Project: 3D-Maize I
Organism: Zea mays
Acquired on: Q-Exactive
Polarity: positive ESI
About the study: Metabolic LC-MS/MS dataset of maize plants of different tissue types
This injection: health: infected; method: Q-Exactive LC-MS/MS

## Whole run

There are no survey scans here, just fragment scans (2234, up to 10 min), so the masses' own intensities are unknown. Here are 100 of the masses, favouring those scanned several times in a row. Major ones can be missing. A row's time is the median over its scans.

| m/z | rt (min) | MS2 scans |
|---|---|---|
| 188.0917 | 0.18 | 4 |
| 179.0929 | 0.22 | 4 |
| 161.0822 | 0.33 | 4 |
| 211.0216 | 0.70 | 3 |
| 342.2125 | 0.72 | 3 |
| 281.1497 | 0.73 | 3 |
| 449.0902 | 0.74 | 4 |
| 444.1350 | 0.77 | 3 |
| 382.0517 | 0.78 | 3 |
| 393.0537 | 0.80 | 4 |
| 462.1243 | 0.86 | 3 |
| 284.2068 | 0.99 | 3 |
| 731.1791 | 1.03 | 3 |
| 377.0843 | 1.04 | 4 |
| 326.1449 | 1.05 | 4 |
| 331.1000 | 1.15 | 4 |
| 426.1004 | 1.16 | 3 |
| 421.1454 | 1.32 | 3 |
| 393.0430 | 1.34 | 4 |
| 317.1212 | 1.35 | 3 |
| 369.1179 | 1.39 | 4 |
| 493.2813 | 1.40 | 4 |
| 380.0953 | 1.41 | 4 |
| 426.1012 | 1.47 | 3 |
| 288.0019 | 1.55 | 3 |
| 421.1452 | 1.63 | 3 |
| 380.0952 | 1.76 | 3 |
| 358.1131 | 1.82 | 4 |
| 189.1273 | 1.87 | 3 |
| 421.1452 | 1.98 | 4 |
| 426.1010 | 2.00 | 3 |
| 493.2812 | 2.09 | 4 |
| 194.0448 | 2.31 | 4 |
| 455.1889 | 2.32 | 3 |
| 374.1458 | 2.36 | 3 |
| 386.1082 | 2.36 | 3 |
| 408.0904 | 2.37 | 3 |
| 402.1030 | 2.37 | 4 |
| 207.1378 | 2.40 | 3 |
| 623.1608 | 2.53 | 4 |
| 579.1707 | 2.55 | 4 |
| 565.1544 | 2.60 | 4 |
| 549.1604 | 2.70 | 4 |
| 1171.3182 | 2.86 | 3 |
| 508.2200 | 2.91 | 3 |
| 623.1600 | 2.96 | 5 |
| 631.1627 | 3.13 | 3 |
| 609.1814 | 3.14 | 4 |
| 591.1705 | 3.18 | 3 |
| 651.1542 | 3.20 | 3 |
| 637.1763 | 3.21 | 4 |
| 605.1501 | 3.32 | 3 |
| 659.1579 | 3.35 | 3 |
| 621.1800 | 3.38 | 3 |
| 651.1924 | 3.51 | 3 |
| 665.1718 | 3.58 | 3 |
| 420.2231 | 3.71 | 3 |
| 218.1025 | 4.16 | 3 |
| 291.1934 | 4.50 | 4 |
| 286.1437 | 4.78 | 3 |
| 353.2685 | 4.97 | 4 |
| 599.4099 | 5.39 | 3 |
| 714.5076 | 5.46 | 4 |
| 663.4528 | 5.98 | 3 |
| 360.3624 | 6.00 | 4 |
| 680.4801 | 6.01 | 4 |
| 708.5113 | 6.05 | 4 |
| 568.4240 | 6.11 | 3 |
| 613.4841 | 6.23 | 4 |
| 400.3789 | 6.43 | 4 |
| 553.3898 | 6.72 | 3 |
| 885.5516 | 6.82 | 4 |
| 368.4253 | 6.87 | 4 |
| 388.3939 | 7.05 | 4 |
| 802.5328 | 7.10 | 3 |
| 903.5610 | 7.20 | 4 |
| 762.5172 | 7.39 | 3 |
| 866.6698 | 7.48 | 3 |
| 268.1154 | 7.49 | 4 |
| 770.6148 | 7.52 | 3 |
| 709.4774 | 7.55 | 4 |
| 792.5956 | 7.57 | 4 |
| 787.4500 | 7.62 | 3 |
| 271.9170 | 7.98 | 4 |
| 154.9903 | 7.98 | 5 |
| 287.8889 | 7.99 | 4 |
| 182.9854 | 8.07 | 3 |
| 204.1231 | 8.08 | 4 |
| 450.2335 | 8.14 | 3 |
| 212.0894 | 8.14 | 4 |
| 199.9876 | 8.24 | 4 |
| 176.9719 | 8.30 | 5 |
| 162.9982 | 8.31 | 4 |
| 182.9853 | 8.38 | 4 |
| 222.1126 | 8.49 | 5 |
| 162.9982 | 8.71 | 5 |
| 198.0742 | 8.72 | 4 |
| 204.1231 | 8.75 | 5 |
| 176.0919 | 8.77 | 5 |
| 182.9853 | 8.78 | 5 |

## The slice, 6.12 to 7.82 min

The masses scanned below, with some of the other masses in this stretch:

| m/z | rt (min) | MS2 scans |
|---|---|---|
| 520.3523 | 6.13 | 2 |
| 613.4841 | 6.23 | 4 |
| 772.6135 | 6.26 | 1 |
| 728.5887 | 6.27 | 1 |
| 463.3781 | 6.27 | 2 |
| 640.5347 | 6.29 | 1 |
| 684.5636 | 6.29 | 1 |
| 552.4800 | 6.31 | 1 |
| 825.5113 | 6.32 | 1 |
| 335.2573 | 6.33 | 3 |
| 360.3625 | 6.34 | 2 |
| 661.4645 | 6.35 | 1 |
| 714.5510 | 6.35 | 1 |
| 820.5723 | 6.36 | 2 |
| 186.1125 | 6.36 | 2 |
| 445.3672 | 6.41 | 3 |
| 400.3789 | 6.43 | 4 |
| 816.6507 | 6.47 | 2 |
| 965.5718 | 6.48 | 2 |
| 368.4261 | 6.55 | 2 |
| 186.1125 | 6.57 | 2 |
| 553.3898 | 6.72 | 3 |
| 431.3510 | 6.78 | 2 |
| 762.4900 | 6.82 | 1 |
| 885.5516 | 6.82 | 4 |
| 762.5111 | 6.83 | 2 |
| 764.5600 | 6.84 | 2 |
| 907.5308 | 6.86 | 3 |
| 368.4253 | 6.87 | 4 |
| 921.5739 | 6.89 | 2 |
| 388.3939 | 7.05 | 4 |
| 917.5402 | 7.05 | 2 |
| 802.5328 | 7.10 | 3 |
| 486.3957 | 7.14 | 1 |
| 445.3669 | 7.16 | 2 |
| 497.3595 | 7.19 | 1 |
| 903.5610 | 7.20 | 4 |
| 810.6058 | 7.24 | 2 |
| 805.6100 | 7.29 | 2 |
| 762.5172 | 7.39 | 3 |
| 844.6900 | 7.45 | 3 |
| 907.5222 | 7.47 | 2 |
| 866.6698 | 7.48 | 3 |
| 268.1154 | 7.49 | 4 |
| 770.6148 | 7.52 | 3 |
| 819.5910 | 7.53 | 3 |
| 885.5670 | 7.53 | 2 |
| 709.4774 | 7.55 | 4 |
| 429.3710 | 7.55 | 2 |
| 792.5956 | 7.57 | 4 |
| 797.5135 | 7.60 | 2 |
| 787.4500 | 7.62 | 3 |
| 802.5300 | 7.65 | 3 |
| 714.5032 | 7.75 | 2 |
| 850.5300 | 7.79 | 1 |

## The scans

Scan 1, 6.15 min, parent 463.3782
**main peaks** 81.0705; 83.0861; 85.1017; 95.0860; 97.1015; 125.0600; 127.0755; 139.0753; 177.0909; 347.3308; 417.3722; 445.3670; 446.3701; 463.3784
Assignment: Ion formula C29H51O4+; adduct and structure open. Estimated probability 0.99.
Peak formulas, by exact mass:
463.3784 C29H51O4+ (precursor)
445.3670 C29H49O3+ (loss of H2O)
417.3722 C28H49O2+ (loss of CH2O2)
347.3308 C24H43O+ (loss of C5H8O3)
177.0909 C11H13O2+
139.0753 C8H11O2+
127.0755 C7H11O2+
125.0600 C7H9O2+
97.1015 C7H13+
95.0860 C7H11+
85.1017 C6H13+
83.0861 C6H11+
81.0705 C6H9+

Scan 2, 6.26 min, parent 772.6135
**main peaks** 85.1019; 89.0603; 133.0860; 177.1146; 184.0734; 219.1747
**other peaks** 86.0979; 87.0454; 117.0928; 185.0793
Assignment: Fragments with one fitting formula: 133.0860 C6H13O3+, 89.0603 C4H9O2+, 85.1019 C6H13+. Commonly read as 133.0860 (polyethylene glycol unit), 89.0603 (polyethylene glycol unit), though other structures fit.

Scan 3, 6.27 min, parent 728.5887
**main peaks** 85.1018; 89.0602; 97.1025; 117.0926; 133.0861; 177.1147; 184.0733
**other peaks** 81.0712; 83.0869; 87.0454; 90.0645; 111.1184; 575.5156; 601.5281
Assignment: Tentatively CCCCCCCCCCCCCCCCCCOCCOCCOCCOCCOCCOCCOCCOCCOCCOCCO or a related isomer (C38H78O11, [M+NH4]+). A better scan would help confirm this. Estimated probability 0.55.
Peak formulas, by exact mass:
85.1018 C6H13+

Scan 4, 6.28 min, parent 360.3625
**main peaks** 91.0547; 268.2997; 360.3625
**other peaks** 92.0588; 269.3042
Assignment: [M]+ of C25H46N: Cetalkonium, CCCCCCCCCCCCCCCC[N+](C)(C)Cc1ccccc1, or an isomer much like it. Estimated probability 0.96.
Peak formulas, by exact mass:
360.3625 C25H46N+ (precursor)
268.2997 C18H38N+ (loss of C7H8)
91.0547 C7H7+

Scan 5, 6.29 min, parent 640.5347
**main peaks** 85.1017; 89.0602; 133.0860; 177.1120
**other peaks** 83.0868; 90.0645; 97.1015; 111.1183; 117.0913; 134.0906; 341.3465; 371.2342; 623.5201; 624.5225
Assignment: Tentatively CCCCCCCCCCCCCCCCCCOCCOCCOCCOCCOCCOCCOCCOCCO or a related isomer (C34H70O9, [M+NH4]+). Estimated probability 0.62.
Peak formulas, by exact mass:
117.0913 C6H13O2+
97.1015 C7H13+
85.1017 C6H13+

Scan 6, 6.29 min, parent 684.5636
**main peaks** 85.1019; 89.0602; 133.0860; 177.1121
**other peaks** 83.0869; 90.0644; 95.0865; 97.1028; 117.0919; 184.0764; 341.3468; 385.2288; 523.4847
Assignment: [M+NH4]+ of C36H74O10; probably CCCCCCCCCCCCCCCCCCOCCOCCOCCOCCOCCOCCOCCOCCOCCO or a near isomer. Estimated probability 0.71. Class: Organooxygen compounds.
Peak formulas, by exact mass:
184.0764 C12H10NO+
117.0919 C6H13O2+
95.0865 C7H11+
85.1019 C6H13+

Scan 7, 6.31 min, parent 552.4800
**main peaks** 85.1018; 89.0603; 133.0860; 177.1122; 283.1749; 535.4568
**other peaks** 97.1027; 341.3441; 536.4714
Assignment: Fragments with one fitting formula: 133.0860 C6H13O3+, 89.0603 C4H9O2+, 85.1018 C6H13+. Commonly read as 133.0860 (polyethylene glycol unit), 89.0603 (polyethylene glycol unit), though other structures fit.

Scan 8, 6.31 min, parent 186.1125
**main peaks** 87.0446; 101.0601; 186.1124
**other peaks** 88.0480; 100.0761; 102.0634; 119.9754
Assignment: Ion formula C9H16NO3+; adduct and structure open. Estimated probability 0.99.
Peak formulas, by exact mass:
186.1124 C9H16NO3+ (precursor)
101.0601 C5H9O2+ (loss of C4H7NO)
100.0761 C5H10NO+ (loss of C4H6O2)
87.0446 C4H7O2+ (loss of C5H9NO)

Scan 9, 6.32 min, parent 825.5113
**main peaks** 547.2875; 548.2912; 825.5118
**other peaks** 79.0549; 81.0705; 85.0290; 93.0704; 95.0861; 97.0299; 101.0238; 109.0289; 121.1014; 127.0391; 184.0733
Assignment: Fragments with one fitting formula: 127.0391 C6H7O3+, 121.1014 C9H13+, 109.0289 C6H5O2+, 101.0238 C4H5O3+, 95.0861 C7H11+, 93.0704 C7H9+, 85.0290 C4H5O2+, 81.0705 C6H9+, 79.0549 C6H7+.

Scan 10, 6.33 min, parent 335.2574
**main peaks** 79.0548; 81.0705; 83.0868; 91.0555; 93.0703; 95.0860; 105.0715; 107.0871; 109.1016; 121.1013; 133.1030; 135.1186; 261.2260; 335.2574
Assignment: Ion formula C21H35O3+; adduct and structure open. Possibly formed in the source. Estimated probability 0.96.
Peak formulas, by exact mass:
335.2574 C21H35O3+ (precursor)
121.1013 C9H13+
109.1016 C8H13+
95.0860 C7H11+
93.0703 C7H9+
81.0705 C6H9+
79.0548 C6H7+

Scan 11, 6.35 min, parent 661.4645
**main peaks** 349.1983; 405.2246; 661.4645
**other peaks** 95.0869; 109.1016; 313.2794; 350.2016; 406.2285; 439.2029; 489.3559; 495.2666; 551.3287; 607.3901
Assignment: Comes out with scan 5, and the two masses fit one molecule, C34H70O9, as [M+NH4]+ there and [M+K]+ here. Without that clue: Tentative composition C37H66NaO8+. Estimated probability 0.68.
Possible structures for C37H66O8 [M+Na]+ (probability):
24% CCCCCCCCCCCCCCCC(=O)OCC(O)COC(=O)CC=CCC1C(O)CC(O)C1C=CC(O)CCCCC
13% CCCCCC(O)C=CC1C(O)CC(O)C1CC=CCC(=O)OCC(O)COC(=O)CCCCCCCCCCCCC(C)C
63% not listed
Peak formulas, by exact mass:
661.4645 C37H66NaO8+ (precursor)
489.3559 C28H50NaO5+ (loss of C9H16O3)
405.2246 C21H34NaO6+
349.1983 C18H30NaO5+
109.1016 C8H13+

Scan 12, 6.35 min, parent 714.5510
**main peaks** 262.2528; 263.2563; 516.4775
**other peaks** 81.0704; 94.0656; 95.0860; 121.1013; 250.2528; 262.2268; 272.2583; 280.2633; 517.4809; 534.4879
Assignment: A weak lead: HexCer 34:2;O3, C40H75NO9, [M+H]+. Estimated probability 0.52.
Peak formulas, by exact mass:
534.4879 C34H64NO3+ (loss of C6H12O6)
516.4775 C34H62NO2+ (loss of C6H14O7)
280.2633 C18H34NO+
272.2583 C16H34NO2+
262.2528 C18H32N+
250.2528 C17H32N+
121.1013 C9H13+
95.0860 C7H11+
94.0656 C6H8N+
81.0704 C6H9+

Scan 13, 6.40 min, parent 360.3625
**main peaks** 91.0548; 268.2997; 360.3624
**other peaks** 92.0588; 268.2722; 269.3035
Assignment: [M]+ of C25H46N: Cetalkonium, CCCCCCCCCCCCCCCC[N+](C)(C)Cc1ccccc1, or an isomer much like it. Estimated probability 0.96. Class: Benzene and substituted derivatives.
Peak formulas, by exact mass:
360.3624 C25H46N+ (precursor)
268.2997 C18H38N+ (loss of C7H8)
91.0548 C7H7+

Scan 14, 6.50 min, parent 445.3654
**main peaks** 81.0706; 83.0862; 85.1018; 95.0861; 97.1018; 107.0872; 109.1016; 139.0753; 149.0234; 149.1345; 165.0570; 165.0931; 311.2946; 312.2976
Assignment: Ion formula C29H49O3+; adduct and structure open. Estimated probability 0.98.
Possible structures for C29H48O3 [M+H]+ (probability):
8% Cc1c(C)c2c(c(C=O)c1O)CCC(C)(CCCC(C)CCCC(C)CCCC(C)C)O2
4% CC(=CCC1=C(C)C(=O)C2(C)OC2(C)C1=O)CCCC(C)CCCC(C)CCCC(C)C
88% not listed
Peak formulas, by exact mass:
311.2946 C20H39O2+ (loss of C9H10O)
149.0234 C8H5O3+
139.0753 C8H11O2+
109.1016 C8H13+
97.1018 C7H13+
95.0861 C7H11+
85.1018 C6H13+
83.0862 C6H11+
81.0706 C6H9+

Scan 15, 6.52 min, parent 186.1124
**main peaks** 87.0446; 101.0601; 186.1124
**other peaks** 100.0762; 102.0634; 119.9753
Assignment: Ion formula C9H16NO3+; adduct and structure open. Estimated probability 0.99.
Peak formulas, by exact mass:
186.1124 C9H16NO3+ (precursor)
101.0601 C5H9O2+ (loss of C4H7NO)
100.0762 C5H10NO+ (loss of C4H6O2)
87.0446 C4H7O2+ (loss of C5H9NO)

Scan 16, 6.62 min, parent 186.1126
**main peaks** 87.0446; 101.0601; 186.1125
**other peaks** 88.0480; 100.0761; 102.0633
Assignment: Ion formula C9H16NO3+; adduct and structure open. Estimated probability 0.99.
Peak formulas, by exact mass:
186.1125 C9H16NO3+ (precursor)
101.0601 C5H9O2+ (loss of C4H7NO)
100.0761 C5H10NO+ (loss of C4H6O2)
87.0446 C4H7O2+ (loss of C5H9NO)

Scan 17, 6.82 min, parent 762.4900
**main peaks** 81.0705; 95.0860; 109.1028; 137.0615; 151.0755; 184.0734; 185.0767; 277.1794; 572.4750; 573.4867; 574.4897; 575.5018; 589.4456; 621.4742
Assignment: Fragments with one fitting formula: 95.0860 C7H11+, 81.0705 C6H9+.

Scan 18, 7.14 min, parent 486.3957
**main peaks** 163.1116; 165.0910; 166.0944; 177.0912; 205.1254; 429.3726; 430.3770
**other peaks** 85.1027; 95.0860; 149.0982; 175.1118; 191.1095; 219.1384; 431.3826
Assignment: Tentative composition C31H52NO3+. Another ion of the same compound would help confirm this. Estimated probability 0.51.
Peak formulas, by exact mass:
429.3726 C29H49O2+ (loss of C2H3NO)
219.1384 C14H19O2+
177.0912 C11H13O2+
175.1118 C12H15O+
165.0910 C10H13O2+
163.1116 C11H15O+
95.0860 C7H11+

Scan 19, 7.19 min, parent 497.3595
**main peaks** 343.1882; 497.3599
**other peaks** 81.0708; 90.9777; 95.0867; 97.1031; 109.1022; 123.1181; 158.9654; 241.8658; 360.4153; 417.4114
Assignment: Tentative composition C30H50NaO4+. Estimated probability 0.74.
Possible structures for C30H50O4 [M+Na]+ (probability):
12% Diundecyl phthalate, CCCCCCCCCCCOC(=O)c1ccccc1C(=O)OCCCCCCCCCCC
3% bis(2-methyldecyl) benzene-1,2-dicarboxylate, CCCCCCCCC(C)COC(=O)c1ccccc1C(=O)OCC(C)CCCCCCCC
85% not listed
Peak formulas, by exact mass:
497.3599 C30H50NaO4+ (precursor)
343.1882 C19H28NaO4+ (loss of C11H22)
109.1022 C8H13+
81.0708 C6H9+

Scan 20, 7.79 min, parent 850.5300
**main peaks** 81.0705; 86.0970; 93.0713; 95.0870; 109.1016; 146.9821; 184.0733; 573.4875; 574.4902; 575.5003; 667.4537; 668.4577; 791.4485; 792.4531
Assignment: Fragments with one fitting formula: 109.1016 C8H13+, 86.0970 C5H12N+, 81.0705 C6H9+.

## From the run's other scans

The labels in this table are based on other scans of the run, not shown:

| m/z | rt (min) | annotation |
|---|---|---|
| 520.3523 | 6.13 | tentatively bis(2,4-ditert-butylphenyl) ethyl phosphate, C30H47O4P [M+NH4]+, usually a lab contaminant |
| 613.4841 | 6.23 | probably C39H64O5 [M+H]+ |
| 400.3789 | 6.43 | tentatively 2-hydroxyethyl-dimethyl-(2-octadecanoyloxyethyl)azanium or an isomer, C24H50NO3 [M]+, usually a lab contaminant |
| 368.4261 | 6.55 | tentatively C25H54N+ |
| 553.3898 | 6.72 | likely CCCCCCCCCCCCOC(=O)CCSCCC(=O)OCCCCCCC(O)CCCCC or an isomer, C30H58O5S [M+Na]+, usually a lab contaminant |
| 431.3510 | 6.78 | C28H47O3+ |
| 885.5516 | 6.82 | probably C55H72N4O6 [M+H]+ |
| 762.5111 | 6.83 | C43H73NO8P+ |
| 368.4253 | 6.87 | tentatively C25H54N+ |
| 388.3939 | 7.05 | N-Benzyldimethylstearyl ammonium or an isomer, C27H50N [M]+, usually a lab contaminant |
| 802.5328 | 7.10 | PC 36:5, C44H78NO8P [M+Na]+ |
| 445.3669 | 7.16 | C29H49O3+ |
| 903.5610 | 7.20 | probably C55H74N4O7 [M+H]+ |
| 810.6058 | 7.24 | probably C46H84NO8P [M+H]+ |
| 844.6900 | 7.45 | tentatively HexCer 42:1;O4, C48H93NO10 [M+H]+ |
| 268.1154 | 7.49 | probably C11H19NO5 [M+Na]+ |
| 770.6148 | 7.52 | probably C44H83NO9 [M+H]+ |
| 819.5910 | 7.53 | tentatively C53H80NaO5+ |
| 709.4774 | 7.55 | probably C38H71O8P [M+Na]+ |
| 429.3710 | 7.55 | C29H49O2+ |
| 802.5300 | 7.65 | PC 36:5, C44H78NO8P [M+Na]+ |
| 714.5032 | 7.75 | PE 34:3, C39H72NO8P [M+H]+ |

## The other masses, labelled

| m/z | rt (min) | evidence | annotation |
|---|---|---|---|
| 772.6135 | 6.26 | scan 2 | unlabelled |
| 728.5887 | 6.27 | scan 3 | tentatively CCCCCCCCCCCCCCCCCCOCCOCCOCCOCCOCCOCCOCCOCCOCCOCCO or an isomer, C38H78O11 [M+NH4]+, usually a lab contaminant |
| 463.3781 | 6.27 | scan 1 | C29H51O4+ |
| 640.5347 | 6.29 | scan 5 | tentatively CCCCCCCCCCCCCCCCCCOCCOCCOCCOCCOCCOCCOCCOCCO or an isomer, C34H70O9 [M+NH4]+, usually a lab contaminant |
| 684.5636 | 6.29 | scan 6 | likely CCCCCCCCCCCCCCCCCCOCCOCCOCCOCCOCCOCCOCCOCCOCCO or an isomer, C36H74O10 [M+NH4]+, usually a lab contaminant |
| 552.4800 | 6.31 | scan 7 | unlabelled |
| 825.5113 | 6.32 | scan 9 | unlabelled |
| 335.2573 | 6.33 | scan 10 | probably C21H35O3+ |
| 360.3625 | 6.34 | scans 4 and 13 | Cetalkonium or an isomer, C25H46N [M]+, usually a lab contaminant |
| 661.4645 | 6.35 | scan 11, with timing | tentatively C37H66NaO8+, though it may just be [M+K]+ of the molecule that gives 640.5347 (tentatively CCCCCCCCCCCCCCCCCCOCCOCCOCCOCCOCCOCCOCCOCCO or an isomer), usually a lab contaminant |
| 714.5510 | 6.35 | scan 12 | tentatively HexCer 34:2;O3, C40H75NO9 [M+H]+ |
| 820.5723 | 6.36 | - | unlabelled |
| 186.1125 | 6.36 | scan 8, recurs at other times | C9H16NO3+ (perhaps background, or a peak's tail) |
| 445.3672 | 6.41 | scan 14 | C29H49O3+ |
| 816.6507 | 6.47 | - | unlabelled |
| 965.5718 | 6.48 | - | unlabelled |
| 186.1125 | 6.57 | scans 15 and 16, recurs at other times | C9H16NO3+ (perhaps background, or a peak's tail) |
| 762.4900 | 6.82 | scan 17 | unlabelled |
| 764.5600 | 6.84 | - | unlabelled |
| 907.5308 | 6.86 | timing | probably [M+Na]+ of the molecule that gives 885.5516 (C55H72N4O6) |
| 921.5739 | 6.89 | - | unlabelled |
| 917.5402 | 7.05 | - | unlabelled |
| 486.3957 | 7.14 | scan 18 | tentatively C31H52NO3+ |
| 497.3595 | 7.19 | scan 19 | tentatively C30H50NaO4+ |
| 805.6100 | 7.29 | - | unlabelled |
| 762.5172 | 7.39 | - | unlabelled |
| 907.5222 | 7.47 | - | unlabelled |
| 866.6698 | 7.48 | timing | probably [M+Na]+ of the molecule that gives 844.6900 (tentatively HexCer 42:1;O4) |
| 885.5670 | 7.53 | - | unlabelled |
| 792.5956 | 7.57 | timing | probably [M+Na]+ of the molecule that gives 770.6148 (C44H83NO9) |
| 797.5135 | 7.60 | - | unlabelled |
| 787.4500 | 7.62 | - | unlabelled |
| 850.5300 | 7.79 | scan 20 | unlabelled |

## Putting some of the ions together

- At 6.82 min, 2 masses probably come from one molecule, C55H72N4O6: 885.5516 [M+H]+ and 907.5308 [M+Na]+.
- At 7.45 min, 2 masses probably come from one molecule, tentatively HexCer 42:1;O4 (C48H93NO10): 844.6900 [M+H]+ and 866.6698 [M+Na]+.
- At 7.52 min, 2 masses probably come from one molecule, C44H83NO9: 770.6148 [M+H]+ and 792.5956 [M+Na]+.